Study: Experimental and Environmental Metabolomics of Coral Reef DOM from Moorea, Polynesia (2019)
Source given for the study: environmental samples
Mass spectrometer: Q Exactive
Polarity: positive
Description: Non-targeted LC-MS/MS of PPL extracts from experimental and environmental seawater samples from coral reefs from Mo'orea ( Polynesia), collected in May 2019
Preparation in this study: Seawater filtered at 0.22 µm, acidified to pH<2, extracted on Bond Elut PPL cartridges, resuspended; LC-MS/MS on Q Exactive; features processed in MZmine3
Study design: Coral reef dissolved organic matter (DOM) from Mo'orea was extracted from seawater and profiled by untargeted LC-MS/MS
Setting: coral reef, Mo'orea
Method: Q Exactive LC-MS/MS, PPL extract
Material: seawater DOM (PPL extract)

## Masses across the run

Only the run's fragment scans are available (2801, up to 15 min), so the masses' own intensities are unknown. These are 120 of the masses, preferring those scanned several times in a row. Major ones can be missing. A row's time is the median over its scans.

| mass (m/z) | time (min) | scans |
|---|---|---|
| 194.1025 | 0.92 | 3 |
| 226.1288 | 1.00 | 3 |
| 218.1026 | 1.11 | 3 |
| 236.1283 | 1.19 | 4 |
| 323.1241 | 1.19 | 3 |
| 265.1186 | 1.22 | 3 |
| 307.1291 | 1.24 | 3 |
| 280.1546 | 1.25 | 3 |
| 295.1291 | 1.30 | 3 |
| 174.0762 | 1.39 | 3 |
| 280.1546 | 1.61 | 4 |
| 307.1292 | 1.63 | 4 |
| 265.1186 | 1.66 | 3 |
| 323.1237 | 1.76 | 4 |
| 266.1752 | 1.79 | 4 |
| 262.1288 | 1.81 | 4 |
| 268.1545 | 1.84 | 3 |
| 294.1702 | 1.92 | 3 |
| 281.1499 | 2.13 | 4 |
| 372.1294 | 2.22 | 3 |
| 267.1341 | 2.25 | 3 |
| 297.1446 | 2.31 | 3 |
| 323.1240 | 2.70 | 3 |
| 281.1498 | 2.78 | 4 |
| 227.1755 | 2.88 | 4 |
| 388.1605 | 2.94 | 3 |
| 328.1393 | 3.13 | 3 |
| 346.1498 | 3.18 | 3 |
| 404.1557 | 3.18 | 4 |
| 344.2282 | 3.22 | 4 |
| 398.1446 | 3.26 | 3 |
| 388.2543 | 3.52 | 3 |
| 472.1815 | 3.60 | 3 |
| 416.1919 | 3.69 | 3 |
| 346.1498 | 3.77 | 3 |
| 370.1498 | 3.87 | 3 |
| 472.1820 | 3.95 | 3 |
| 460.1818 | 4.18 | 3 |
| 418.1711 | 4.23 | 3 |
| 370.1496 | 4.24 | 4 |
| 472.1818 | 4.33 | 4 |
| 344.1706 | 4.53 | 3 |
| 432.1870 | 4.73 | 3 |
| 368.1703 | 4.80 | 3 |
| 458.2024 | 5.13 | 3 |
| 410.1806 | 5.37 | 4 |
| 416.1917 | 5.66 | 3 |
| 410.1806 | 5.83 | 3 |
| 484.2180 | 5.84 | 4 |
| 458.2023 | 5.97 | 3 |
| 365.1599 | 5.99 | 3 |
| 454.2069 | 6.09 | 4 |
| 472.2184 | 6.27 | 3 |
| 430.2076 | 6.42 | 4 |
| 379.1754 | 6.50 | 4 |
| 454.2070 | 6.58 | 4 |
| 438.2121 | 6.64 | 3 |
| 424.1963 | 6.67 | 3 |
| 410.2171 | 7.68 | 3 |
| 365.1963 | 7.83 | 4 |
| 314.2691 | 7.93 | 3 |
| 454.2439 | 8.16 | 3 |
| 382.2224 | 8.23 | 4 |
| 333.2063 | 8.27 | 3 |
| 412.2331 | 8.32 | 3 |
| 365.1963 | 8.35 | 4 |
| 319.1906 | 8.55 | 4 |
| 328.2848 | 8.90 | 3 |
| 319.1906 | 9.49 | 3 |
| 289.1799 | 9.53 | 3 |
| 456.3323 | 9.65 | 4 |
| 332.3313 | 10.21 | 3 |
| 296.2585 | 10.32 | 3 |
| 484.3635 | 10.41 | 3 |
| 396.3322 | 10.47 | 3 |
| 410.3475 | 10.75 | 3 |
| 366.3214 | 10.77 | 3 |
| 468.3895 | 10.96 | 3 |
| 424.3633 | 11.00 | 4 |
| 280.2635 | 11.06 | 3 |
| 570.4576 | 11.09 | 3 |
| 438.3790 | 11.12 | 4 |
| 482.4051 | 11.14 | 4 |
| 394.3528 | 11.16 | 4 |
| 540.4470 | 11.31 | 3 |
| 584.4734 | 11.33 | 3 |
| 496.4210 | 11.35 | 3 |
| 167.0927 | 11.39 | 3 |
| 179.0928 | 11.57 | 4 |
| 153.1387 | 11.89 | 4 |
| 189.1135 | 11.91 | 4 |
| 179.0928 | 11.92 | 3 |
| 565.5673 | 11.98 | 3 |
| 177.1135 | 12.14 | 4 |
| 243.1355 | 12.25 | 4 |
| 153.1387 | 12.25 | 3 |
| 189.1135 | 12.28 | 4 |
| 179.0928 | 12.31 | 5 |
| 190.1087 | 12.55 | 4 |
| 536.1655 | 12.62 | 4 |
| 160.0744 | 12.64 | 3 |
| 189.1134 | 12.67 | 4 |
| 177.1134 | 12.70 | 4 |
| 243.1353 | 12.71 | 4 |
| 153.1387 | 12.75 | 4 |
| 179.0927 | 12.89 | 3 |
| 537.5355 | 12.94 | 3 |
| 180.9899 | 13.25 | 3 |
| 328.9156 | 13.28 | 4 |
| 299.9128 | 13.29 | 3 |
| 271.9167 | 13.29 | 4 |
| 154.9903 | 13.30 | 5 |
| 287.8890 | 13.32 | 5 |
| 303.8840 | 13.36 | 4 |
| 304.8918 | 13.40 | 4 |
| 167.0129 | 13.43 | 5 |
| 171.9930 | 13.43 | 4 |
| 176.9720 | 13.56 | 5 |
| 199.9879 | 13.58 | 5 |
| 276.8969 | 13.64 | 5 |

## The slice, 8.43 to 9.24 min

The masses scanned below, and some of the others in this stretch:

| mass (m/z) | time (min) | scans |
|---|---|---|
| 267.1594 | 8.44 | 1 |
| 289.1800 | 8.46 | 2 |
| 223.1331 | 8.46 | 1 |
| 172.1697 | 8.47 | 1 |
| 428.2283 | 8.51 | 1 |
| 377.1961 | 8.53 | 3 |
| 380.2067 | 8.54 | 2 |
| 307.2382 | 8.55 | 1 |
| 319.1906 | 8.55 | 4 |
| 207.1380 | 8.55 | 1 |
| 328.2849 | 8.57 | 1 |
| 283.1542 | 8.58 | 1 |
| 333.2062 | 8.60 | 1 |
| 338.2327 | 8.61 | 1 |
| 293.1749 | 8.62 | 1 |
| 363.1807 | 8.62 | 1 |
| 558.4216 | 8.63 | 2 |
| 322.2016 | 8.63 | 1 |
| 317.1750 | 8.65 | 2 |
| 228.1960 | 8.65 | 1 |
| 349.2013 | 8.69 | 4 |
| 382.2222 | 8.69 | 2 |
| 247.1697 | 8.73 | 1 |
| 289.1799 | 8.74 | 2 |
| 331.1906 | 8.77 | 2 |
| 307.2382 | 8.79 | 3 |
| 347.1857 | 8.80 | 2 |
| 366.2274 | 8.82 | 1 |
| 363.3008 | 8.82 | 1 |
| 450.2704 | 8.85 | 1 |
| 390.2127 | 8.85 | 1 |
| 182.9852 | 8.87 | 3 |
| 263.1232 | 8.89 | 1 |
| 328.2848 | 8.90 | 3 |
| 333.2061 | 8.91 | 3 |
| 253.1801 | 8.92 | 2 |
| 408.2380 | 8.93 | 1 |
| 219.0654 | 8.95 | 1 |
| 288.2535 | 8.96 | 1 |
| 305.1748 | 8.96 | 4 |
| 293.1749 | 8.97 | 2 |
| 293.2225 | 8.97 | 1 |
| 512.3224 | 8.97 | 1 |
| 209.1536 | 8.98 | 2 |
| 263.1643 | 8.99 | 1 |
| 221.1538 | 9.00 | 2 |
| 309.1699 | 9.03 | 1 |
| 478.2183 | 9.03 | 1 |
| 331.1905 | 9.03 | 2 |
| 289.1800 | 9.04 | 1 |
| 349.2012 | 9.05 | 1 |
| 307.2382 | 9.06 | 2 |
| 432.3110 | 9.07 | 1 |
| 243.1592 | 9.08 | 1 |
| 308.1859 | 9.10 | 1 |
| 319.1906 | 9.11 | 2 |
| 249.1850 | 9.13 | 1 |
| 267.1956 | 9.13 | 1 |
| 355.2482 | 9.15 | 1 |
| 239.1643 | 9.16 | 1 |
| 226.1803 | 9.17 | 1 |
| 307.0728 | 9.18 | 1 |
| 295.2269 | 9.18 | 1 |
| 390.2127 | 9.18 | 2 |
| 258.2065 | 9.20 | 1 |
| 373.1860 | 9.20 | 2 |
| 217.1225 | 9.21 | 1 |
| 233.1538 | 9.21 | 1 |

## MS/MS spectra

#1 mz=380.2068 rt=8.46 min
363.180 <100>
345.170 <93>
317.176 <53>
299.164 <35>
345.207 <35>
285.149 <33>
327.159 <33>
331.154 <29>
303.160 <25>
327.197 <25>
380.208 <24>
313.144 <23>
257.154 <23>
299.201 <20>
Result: C20H30NO6+; most likely C20H26O6 as [M+NH4]+. No structure assigned. (p = 0.95).
Peak formulas, by exact mass: m/z 257.154 C17H21O2+; m/z 285.149 C18H21O3+; m/z 299.164 C19H23O3+; m/z 303.160 C18H23O4+ loss of C2H7NO2; m/z 313.144 C19H21O4+; m/z 317.176 C19H25O4+ loss of CH5NO2; m/z 327.159 C20H23O4+ loss of 2 H2O + NH3; m/z 331.154 C19H23O5+; m/z 345.170 C20H25O5+ loss of H2O + NH3; m/z 363.180 C20H27O6+ loss of NH3; m/z 380.208 precursor

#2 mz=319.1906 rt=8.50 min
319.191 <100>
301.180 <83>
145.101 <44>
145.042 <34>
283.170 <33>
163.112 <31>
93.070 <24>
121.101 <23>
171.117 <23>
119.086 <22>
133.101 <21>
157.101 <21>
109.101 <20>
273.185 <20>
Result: Ion formula C19H27O4+; adduct and structure open. (p = 1.00).
Peak formulas, by exact mass: m/z 93.070 C7H9+; m/z 109.101 C8H13+; m/z 119.086 C9H11+; m/z 121.101 C9H13+; m/z 133.101 C10H13+; m/z 145.101 C11H13+; m/z 157.101 C12H13+; m/z 163.112 C11H15O+; m/z 171.117 C13H15+; m/z 273.185 C18H25O2+ loss of CH2O2; m/z 283.170 C19H23O2+ loss of 2 H2O; m/z 301.180 C19H25O3+ loss of H2O; m/z 319.191 precursor

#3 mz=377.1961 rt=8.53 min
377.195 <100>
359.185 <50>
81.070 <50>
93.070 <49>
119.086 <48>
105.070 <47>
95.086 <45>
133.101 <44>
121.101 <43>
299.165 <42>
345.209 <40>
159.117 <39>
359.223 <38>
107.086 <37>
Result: Ion formula C21H29O6+; adduct and structure open. (p = 1.00).
Peak formulas, by exact mass: m/z 81.070 C6H9+; m/z 93.070 C7H9+; m/z 95.086 C7H11+; m/z 105.070 C8H9+; m/z 107.086 C8H11+; m/z 119.086 C9H11+; m/z 121.101 C9H13+; m/z 133.101 C10H13+; m/z 159.117 C12H15+; m/z 299.165 C19H23O3+ loss of C2H6O3; m/z 359.185 C21H27O5+ loss of H2O; m/z 377.195 precursor

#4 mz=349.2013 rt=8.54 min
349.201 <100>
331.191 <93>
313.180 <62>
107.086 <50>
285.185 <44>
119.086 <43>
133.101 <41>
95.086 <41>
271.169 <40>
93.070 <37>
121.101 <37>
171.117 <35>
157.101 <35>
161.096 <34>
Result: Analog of 3,8,12,16-tetramethyl-7,18-dioxatricyclo[13.3.0.06,8]octadeca-2,11,15-trien-17-one (CC1=CCCC2(C)OC2CCC(C)=CC2OC(=O)C(C)=C2CC1); mass difference +31.9898, +O2. (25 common, 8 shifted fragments) That gives C20H28O5 ([M+H]+). The link is tentative.
Peak formulas, by exact mass: m/z 93.070 C7H9+; m/z 95.086 C7H11+; m/z 107.086 C8H11+; m/z 119.086 C9H11+; m/z 121.101 C9H13+; m/z 133.101 C10H13+; m/z 157.101 C12H13+; m/z 161.096 C11H13O+; m/z 171.117 C13H15+; m/z 285.185 C19H25O2+ loss of CH2O2 + H2O; m/z 313.180 C20H25O3+ loss of 2 H2O; m/z 331.191 C20H27O4+ loss of H2O; m/z 349.201 precursor

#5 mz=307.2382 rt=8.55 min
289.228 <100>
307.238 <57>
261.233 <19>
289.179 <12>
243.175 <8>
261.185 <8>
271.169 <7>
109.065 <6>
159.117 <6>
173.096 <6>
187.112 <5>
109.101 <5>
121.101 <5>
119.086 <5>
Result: C18H31N2O2+; most likely C18H30N2O2 as [M+H]+. No structure assigned. (p = 0.71).
Peak formulas, by exact mass: m/z 109.065 C7H9O+; m/z 109.101 C8H13+; m/z 119.086 C9H11+; m/z 121.101 C9H13+; m/z 159.117 C12H15+; m/z 243.175 C17H23O+; m/z 261.185 C17H25O2+ loss of CH6N2; m/z 261.233 C17H29N2+ loss of CH2O2; m/z 289.228 C18H29N2O+ loss of H2O; m/z 307.238 precursor

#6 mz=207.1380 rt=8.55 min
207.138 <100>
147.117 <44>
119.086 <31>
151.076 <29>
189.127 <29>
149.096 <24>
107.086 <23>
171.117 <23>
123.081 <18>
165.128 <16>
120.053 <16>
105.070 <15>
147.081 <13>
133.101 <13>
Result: Ion formula C13H19O2+; adduct and structure open. (p = 1.00).
Peak formulas, by exact mass: m/z 105.070 C8H9+; m/z 107.086 C8H11+; m/z 119.086 C9H11+ loss of C4H8O2; m/z 123.081 C8H11O+ loss of C5H8O; m/z 133.101 C10H13+ loss of C3H6O2; m/z 147.081 C10H11O+ loss of C3H8O; m/z 147.117 C11H15+ loss of C2H4O2; m/z 149.096 C10H13O+ loss of C3H6O; m/z 151.076 C9H11O2+ loss of C4H8; m/z 165.128 C11H17O+ loss of C2H2O; m/z 171.117 C13H15+ loss of 2 H2O; m/z 189.127 C13H17O+ loss of H2O; m/z 207.138 precursor

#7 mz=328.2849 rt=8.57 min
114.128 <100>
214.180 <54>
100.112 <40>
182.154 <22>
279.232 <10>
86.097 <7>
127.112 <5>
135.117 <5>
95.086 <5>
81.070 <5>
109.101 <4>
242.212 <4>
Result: Ion formula C19H38NO3+; adduct and structure open. (p = 1.00).
Peak formulas, by exact mass: m/z 81.070 C6H9+; m/z 86.097 C5H12N+; m/z 95.086 C7H11+; m/z 100.112 C6H14N+; m/z 109.101 C8H13+; m/z 114.128 C7H16N+; m/z 127.112 C8H15O+; m/z 135.117 C10H15+; m/z 182.154 C11H20NO+; m/z 214.180 C12H24NO2+; m/z 242.212 C14H28NO2+ loss of C5H10O; m/z 279.232 C18H31O2+

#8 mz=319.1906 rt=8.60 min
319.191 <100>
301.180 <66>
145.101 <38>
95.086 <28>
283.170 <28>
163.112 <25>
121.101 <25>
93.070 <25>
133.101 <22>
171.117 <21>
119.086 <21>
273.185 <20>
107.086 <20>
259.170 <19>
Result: Ion formula C19H27O4+; adduct and structure open. (p = 1.00).
Peak formulas, by exact mass: m/z 93.070 C7H9+; m/z 95.086 C7H11+; m/z 107.086 C8H11+; m/z 119.086 C9H11+; m/z 121.101 C9H13+; m/z 133.101 C10H13+; m/z 145.101 C11H13+; m/z 163.112 C11H15O+; m/z 171.117 C13H15+; m/z 259.170 C17H23O2+ loss of C2H4O2; m/z 273.185 C18H25O2+ loss of CH2O2; m/z 283.170 C19H23O2+ loss of 2 H2O; m/z 301.180 C19H25O3+ loss of H2O; m/z 319.191 precursor

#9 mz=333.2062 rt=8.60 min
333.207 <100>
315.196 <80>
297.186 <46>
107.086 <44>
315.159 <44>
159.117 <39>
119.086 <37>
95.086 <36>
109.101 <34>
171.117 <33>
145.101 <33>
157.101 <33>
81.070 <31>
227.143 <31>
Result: C20H29O4+; most likely C20H28O4 as [M+H]+. No structure assigned. (p = 0.89).
Peak formulas, by exact mass: m/z 81.070 C6H9+; m/z 95.086 C7H11+; m/z 107.086 C8H11+; m/z 109.101 C8H13+; m/z 119.086 C9H11+; m/z 145.101 C11H13+; m/z 157.101 C12H13+; m/z 159.117 C12H15+; m/z 171.117 C13H15+; m/z 227.143 C16H19O+; m/z 297.186 C20H25O2+ loss of 2 H2O; m/z 315.196 C20H27O3+ loss of H2O; m/z 333.207 precursor

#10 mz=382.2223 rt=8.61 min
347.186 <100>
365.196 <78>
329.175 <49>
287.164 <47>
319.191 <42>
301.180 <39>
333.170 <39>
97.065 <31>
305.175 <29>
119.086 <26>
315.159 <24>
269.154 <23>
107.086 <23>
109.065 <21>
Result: C20H32NO6+; most likely C20H28O6 as [M+NH4]+. No structure assigned. (p = 0.97).
Peak formulas, by exact mass: m/z 97.065 C6H9O+; m/z 107.086 C8H11+; m/z 109.065 C7H9O+; m/z 119.086 C9H11+; m/z 269.154 C18H21O2+; m/z 287.164 C18H23O3+; m/z 301.180 C19H25O3+; m/z 305.175 C18H25O4+ loss of C2H7NO2; m/z 315.159 C19H23O4+; m/z 319.191 C19H27O4+ loss of CH5NO2; m/z 329.175 C20H25O4+ loss of 2 H2O + NH3; m/z 333.170 C19H25O5+; m/z 347.186 C20H27O5+ loss of H2O + NH3; m/z 365.196 C20H29O6+ loss of NH3

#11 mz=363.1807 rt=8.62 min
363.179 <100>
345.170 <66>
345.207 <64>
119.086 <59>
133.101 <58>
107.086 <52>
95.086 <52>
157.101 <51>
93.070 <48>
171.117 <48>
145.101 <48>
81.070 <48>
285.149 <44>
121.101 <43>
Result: Ion formula C20H27O6+; adduct and structure open. (p = 1.00).
Peak formulas, by exact mass: m/z 81.070 C6H9+; m/z 93.070 C7H9+; m/z 95.086 C7H11+; m/z 107.086 C8H11+; m/z 119.086 C9H11+; m/z 121.101 C9H13+; m/z 133.101 C10H13+; m/z 145.101 C11H13+; m/z 157.101 C12H13+; m/z 171.117 C13H15+; m/z 285.149 C18H21O3+ loss of C2H6O3; m/z 345.170 C20H25O5+ loss of H2O; m/z 363.179 precursor

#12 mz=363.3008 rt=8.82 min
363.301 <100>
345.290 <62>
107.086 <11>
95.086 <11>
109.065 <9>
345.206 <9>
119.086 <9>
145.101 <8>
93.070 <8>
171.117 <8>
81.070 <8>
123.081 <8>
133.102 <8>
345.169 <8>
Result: Ion formula probably C22H39N2O2+. Another ion of the same compound would help confirm this. (p = 0.56).
Peak formulas, by exact mass: m/z 81.070 C6H9+; m/z 93.070 C7H9+; m/z 95.086 C7H11+; m/z 107.086 C8H11+; m/z 109.065 C7H9O+; m/z 119.086 C9H11+; m/z 123.081 C8H11O+; m/z 133.102 C10H13+; m/z 145.101 C11H13+; m/z 171.117 C13H15+; m/z 345.290 C22H37N2O+ loss of H2O; m/z 363.301 precursor

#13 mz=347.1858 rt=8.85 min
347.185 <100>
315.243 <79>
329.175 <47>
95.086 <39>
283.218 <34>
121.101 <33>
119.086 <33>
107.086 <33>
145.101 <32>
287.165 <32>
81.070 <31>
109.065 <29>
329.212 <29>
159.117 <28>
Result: Ion formula C20H27O5+; adduct and structure open. (p = 1.00).
Peak formulas, by exact mass: m/z 81.070 C6H9+; m/z 95.086 C7H11+; m/z 107.086 C8H11+; m/z 109.065 C7H9O+; m/z 119.086 C9H11+; m/z 121.101 C9H13+; m/z 145.101 C11H13+; m/z 159.117 C12H15+; m/z 287.165 C18H23O3+ loss of C2H4O2; m/z 329.175 C20H25O4+ loss of H2O; m/z 347.185 precursor

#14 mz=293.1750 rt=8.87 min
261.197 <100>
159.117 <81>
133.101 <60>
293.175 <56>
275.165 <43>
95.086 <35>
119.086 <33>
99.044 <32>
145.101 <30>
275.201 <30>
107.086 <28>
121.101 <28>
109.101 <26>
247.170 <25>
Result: Ion formula C17H25O4+; adduct and structure open. (p = 1.00).
Peak formulas, by exact mass: m/z 95.086 C7H11+; m/z 99.044 C5H7O2+; m/z 107.086 C8H11+; m/z 109.101 C8H13+; m/z 119.086 C9H11+; m/z 121.101 C9H13+; m/z 133.101 C10H13+; m/z 145.101 C11H13+; m/z 159.117 C12H15+; m/z 247.170 C16H23O2+ loss of CH2O2; m/z 293.175 precursor

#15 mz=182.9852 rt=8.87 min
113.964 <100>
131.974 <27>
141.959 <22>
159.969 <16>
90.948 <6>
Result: Likely inorganic or metal-containing ion. (p = 0.80)

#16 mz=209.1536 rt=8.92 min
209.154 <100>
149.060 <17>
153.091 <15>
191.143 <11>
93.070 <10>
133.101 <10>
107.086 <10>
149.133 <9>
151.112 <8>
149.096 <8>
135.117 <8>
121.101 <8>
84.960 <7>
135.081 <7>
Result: C13H21O2+; most likely C13H20O2 as [M+H]+. No structure assigned. (p = 0.85).
Peak formulas, by exact mass: m/z 93.070 C7H9+; m/z 107.086 C8H11+; m/z 121.101 C9H13+ loss of C4H8O2; m/z 133.101 C10H13+ loss of C3H8O2; m/z 135.081 C9H11O+ loss of C4H10O; m/z 135.117 C10H15+ loss of C3H6O2; m/z 149.096 C10H13O+ loss of C3H8O; m/z 149.133 C11H17+ loss of C2H4O2; m/z 151.112 C10H15O+ loss of C3H6O; m/z 153.091 C9H13O2+ loss of C4H8; m/z 191.143 C13H19O+ loss of H2O; m/z 209.154 precursor
Possible structures (probability): CC(=O)C=CC12OC1(C)CCCC2(C)C as [M+H]+: 0.16; hydroxy-beta-ionone, CC(=O)C=CC1=C(C)CC(O)CC1(C)C as [M+H]+: 0.05; 9-Epiblumenol B, CC1=CC(=O)CC(C)(C)C1(O)CCC(C)O as [M+H-H2O]+: 0.03; other: 0.76

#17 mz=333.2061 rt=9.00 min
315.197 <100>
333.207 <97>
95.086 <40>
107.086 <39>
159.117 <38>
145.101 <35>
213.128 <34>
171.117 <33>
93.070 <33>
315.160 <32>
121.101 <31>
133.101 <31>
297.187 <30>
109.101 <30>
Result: Ion formula C20H29O4+; adduct and structure open. (p = 1.00).
Peak formulas, by exact mass: m/z 93.070 C7H9+; m/z 95.086 C7H11+; m/z 107.086 C8H11+; m/z 109.101 C8H13+; m/z 121.101 C9H13+; m/z 133.101 C10H13+; m/z 145.101 C11H13+; m/z 159.117 C12H15+; m/z 171.117 C13H15+; m/z 213.128 C15H17O+; m/z 333.207 precursor

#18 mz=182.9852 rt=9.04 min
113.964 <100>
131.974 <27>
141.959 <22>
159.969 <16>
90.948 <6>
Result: Likely inorganic or metal-containing ion. (p = 0.80)

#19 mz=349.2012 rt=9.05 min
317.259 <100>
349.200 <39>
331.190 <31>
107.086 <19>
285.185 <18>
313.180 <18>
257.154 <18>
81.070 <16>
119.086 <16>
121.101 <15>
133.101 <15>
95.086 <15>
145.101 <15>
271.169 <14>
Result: C20H29O5+; most likely C20H28O5 as [M+H]+. No structure assigned. (p = 0.94).
Peak formulas, by exact mass: m/z 81.070 C6H9+; m/z 95.086 C7H11+; m/z 107.086 C8H11+; m/z 119.086 C9H11+; m/z 121.101 C9H13+; m/z 133.101 C10H13+; m/z 145.101 C11H13+; m/z 257.154 C17H21O2+ loss of C3H8O3; m/z 271.169 C18H23O2+ loss of C2H6O3; m/z 285.185 C19H25O2+ loss of CH2O2 + H2O; m/z 313.180 C20H25O3+ loss of 2 H2O; m/z 331.190 C20H27O4+ loss of H2O; m/z 349.200 precursor

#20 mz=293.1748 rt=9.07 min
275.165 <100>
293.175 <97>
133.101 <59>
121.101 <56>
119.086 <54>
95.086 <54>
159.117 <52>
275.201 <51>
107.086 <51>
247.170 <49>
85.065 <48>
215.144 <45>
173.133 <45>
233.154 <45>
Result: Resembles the [M+H-H2O]+ spectrum of Dihydroartemisinin (CC1CCC2C(C)C(O)OC3OC4(C)CCC1C32OO4, m/z 267.1591); the precursor differs by +C2H2. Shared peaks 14, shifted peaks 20. That gives C17H25O4+. Treat the relationship as a lead only.
Peak formulas, by exact mass: m/z 85.065 C5H9O+; m/z 95.086 C7H11+; m/z 107.086 C8H11+; m/z 119.086 C9H11+; m/z 121.101 C9H13+; m/z 133.101 C10H13+; m/z 159.117 C12H15+; m/z 173.133 C13H17+; m/z 215.144 C15H19O+ loss of C2H6O3; m/z 233.154 C15H21O2+ loss of C2H4O2; m/z 247.170 C16H23O2+ loss of CH2O2; m/z 275.165 C17H23O3+ loss of H2O; m/z 293.175 precursor

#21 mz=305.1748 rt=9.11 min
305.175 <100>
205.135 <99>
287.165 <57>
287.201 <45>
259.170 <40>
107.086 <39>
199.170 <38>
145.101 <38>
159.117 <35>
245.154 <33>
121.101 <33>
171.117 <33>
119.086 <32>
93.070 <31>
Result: Ion formula C18H25O4+; adduct and structure open. (p = 0.94).
Peak formulas, by exact mass: m/z 93.070 C7H9+; m/z 107.086 C8H11+; m/z 119.086 C9H11+; m/z 121.101 C9H13+; m/z 145.101 C11H13+; m/z 159.117 C12H15+; m/z 171.117 C13H15+; m/z 245.154 C16H21O2+ loss of C2H4O2; m/z 259.170 C17H23O2+ loss of CH2O2; m/z 287.165 C18H23O3+ loss of H2O; m/z 305.175 precursor
Possible structures for C18H24O4 [M+H]+ (probability): C=C1CCC(C2CC(=O)OC2=O)C(=O)CCC2C1CC2(C)C: 0.13; other: 0.87

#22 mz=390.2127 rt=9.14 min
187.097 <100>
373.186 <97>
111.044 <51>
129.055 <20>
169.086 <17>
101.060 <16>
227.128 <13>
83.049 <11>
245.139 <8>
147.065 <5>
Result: Ion formula C18H32NO8+; adduct and structure open. (p = 1.00). Class: Carboxylic acids and derivatives.
Peak formulas, by exact mass: m/z 83.049 C5H7O+; m/z 101.060 C5H9O2+; m/z 111.044 C6H7O2+; m/z 129.055 C6H9O3+; m/z 147.065 C6H11O4+; m/z 169.086 C9H13O3+; m/z 187.097 C9H15O4+; m/z 227.128 C12H19O4+; m/z 245.139 C12H21O5+; m/z 373.186 C18H29O8+ loss of NH3

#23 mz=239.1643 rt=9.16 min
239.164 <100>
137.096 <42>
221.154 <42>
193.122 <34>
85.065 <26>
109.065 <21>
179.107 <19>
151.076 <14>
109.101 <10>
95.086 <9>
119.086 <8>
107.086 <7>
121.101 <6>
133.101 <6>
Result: C14H23O3+; most likely C14H22O3 as [M+H]+. No structure assigned. (p = 0.98).
Peak formulas, by exact mass: m/z 85.065 C5H9O+; m/z 95.086 C7H11+; m/z 107.086 C8H11+; m/z 109.065 C7H9O+; m/z 109.101 C8H13+; m/z 119.086 C9H11+; m/z 121.101 C9H13+; m/z 133.101 C10H13+; m/z 137.096 C9H13O+; m/z 151.076 C9H11O2+ loss of C5H12O; m/z 179.107 C11H15O2+ loss of C3H8O; m/z 193.122 C12H17O2+ loss of C2H6O; m/z 221.154 C14H21O2+ loss of H2O; m/z 239.164 precursor

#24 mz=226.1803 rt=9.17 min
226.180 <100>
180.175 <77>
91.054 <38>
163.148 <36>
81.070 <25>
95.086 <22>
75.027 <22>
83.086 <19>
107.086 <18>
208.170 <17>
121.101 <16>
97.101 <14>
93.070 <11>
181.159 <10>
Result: Ion formula C13H24NO2+; adduct and structure open. (p = 1.00).
Peak formulas, by exact mass: m/z 81.070 C6H9+; m/z 83.086 C6H11+; m/z 91.054 C7H7+; m/z 93.070 C7H9+; m/z 95.086 C7H11+; m/z 97.101 C7H13+; m/z 107.086 C8H11+; m/z 121.101 C9H13+; m/z 163.148 C12H19+ loss of CH5NO2; m/z 180.175 C12H22N+ loss of CH2O2; m/z 181.159 C12H21O+ loss of CH3NO; m/z 208.170 C13H22NO+ loss of H2O; m/z 226.180 precursor

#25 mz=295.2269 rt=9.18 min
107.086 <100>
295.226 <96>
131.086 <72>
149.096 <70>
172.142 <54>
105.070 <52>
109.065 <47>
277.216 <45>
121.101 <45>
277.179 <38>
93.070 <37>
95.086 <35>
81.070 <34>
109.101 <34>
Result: Ion formula C18H31O3+; adduct and structure open. (p = 1.00).
Peak formulas, by exact mass: m/z 81.070 C6H9+; m/z 93.070 C7H9+; m/z 95.086 C7H11+; m/z 105.070 C8H9+; m/z 107.086 C8H11+; m/z 109.065 C7H9O+; m/z 109.101 C8H13+; m/z 121.101 C9H13+; m/z 131.086 C10H11+; m/z 149.096 C10H13O+; m/z 277.216 C18H29O2+ loss of H2O; m/z 295.226 precursor

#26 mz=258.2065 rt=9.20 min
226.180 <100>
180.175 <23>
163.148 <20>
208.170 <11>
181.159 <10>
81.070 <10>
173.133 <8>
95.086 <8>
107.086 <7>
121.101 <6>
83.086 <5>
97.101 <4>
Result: Ion formula C14H28NO3+; adduct and structure open. (p = 1.00). Class: Fatty Acyls.
Peak formulas, by exact mass: m/z 81.070 C6H9+; m/z 83.086 C6H11+; m/z 95.086 C7H11+; m/z 97.101 C7H13+; m/z 107.086 C8H11+; m/z 121.101 C9H13+; m/z 163.148 C12H19+; m/z 173.133 C13H17+; m/z 180.175 C12H22N+ loss of C2H6O3; m/z 181.159 C12H21O+ loss of C2H7NO2; m/z 208.170 C13H22NO+; m/z 226.180 C13H24NO2+ loss of CH4O

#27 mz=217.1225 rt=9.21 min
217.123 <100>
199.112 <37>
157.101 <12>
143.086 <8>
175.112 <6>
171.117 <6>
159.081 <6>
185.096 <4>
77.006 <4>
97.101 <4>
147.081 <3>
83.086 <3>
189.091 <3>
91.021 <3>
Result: Ion formula C14H17O2+; adduct and structure open. (p = 1.00).
Peak formulas, by exact mass: m/z 83.086 C6H11+; m/z 97.101 C7H13+; m/z 143.086 C11H11+ loss of C3H6O2; m/z 147.081 C10H11O+ loss of C4H6O; m/z 157.101 C12H13+ loss of C2H4O2; m/z 159.081 C11H11O+ loss of C3H6O; m/z 171.117 C13H15+ loss of CH2O2; m/z 175.112 C12H15O+ loss of C2H2O; m/z 185.096 C13H13O+ loss of CH4O; m/z 189.091 C12H13O2+ loss of C2H4; m/z 199.112 C14H15O+ loss of H2O; m/z 217.123 precursor

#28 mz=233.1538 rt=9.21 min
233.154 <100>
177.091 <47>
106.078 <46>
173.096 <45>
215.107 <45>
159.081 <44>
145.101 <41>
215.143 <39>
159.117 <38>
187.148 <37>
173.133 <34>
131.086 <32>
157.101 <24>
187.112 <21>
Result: Ion formula C15H21O2+; adduct and structure open. (p = 1.00).
Peak formulas, by exact mass: m/z 106.078 C8H10+•; m/z 131.086 C10H11+; m/z 145.101 C11H13+ loss of C4H8O2; m/z 157.101 C12H13+ loss of C3H8O2; m/z 159.081 C11H11O+ loss of C4H10O; m/z 159.117 C12H15+ loss of C3H6O2; m/z 173.096 C12H13O+ loss of C3H8O; m/z 173.133 C13H17+ loss of C2H4O2; m/z 177.091 C11H13O2+ loss of C4H8; m/z 187.112 C13H15O+ loss of C2H6O; m/z 187.148 C14H19+ loss of CH2O2; m/z 215.143 C15H19O+ loss of H2O; m/z 233.154 precursor

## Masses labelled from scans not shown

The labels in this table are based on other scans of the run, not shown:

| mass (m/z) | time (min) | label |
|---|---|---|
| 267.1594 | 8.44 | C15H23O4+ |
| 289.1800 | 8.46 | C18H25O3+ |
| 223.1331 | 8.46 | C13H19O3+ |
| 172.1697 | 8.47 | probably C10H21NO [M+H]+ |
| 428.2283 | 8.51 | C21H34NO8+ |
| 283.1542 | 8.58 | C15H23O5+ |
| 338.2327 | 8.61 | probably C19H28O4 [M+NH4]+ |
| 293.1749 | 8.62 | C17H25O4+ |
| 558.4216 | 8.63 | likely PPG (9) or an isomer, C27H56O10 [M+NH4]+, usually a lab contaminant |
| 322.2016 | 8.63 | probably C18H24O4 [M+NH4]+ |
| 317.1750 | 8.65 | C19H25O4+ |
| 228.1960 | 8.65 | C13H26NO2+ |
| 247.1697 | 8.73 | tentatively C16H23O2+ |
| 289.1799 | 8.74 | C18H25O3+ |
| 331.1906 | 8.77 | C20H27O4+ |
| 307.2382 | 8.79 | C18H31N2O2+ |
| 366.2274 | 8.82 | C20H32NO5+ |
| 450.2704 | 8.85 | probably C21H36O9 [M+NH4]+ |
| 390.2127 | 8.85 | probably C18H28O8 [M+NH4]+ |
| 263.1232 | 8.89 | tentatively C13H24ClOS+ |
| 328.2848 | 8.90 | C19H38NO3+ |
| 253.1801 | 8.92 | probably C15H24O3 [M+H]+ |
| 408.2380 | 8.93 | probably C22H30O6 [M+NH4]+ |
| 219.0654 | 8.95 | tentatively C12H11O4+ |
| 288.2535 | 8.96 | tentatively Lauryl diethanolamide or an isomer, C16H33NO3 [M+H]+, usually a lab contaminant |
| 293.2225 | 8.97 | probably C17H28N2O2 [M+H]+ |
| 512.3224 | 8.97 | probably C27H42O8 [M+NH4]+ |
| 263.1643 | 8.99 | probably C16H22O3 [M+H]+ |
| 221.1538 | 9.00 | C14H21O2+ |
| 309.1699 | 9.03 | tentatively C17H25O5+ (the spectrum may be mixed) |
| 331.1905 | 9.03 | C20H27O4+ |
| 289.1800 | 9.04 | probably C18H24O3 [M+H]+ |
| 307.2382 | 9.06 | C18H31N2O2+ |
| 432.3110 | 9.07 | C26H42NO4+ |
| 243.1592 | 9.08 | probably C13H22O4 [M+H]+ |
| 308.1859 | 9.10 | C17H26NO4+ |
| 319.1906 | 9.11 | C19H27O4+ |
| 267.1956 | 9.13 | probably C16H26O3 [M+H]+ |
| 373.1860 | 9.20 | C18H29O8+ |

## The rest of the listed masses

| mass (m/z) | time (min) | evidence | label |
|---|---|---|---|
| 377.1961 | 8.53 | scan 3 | C21H29O6+ |
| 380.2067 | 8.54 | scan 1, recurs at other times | probably C20H26O6 [M+NH4]+ (perhaps background, or a peak's tail) |
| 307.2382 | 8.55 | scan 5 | probably C18H30N2O2 [M+H]+ |
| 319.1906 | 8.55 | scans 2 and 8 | C19H27O4+ |
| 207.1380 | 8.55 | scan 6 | C13H19O2+ |
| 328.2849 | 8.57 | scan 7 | C19H38NO3+ |
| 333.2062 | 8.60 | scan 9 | probably C20H28O4 [M+H]+ |
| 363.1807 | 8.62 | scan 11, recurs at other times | C20H27O6+ (perhaps background, or a peak's tail) |
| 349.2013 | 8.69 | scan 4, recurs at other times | probably C20H28O5 [M+H]+ (perhaps background, or a peak's tail) |
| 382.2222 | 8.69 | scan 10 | probably C20H28O6 [M+NH4]+ |
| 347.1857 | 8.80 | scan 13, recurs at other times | C20H27O5+ (perhaps background, or a peak's tail) |
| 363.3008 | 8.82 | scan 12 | tentatively C22H39N2O2+ |
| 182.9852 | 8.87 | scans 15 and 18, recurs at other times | probably an inorganic or metal-containing ion (perhaps background, or a peak's tail) |
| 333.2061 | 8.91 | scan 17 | C20H29O4+ |
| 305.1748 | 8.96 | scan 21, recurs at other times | C18H25O4+ (perhaps background, or a peak's tail) |
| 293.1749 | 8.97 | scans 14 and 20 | C17H25O4+ |
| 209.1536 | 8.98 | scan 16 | probably C13H20O2 [M+H]+ |
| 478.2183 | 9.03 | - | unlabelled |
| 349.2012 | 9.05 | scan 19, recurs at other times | probably C20H28O5 [M+H]+ (perhaps background, or a peak's tail) |
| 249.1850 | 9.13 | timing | probably [M+H-H2O]+ of the molecule that gives 267.1956 (C16H26O3) |
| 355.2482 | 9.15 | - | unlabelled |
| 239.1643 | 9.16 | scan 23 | probably C14H22O3 [M+H]+ |
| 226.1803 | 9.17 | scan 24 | C13H24NO2+ |
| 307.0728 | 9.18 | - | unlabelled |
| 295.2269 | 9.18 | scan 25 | C18H31O3+ |
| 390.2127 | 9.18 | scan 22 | C18H32NO8+ |
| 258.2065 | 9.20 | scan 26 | C14H28NO3+ |
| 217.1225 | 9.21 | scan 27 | C14H17O2+ |
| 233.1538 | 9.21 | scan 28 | C15H21O2+ |

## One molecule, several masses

- At 9.13 min, 2 masses probably come from one molecule, C16H26O3: 267.1956 [M+H]+ and 249.1850 [M+H-H2O]+.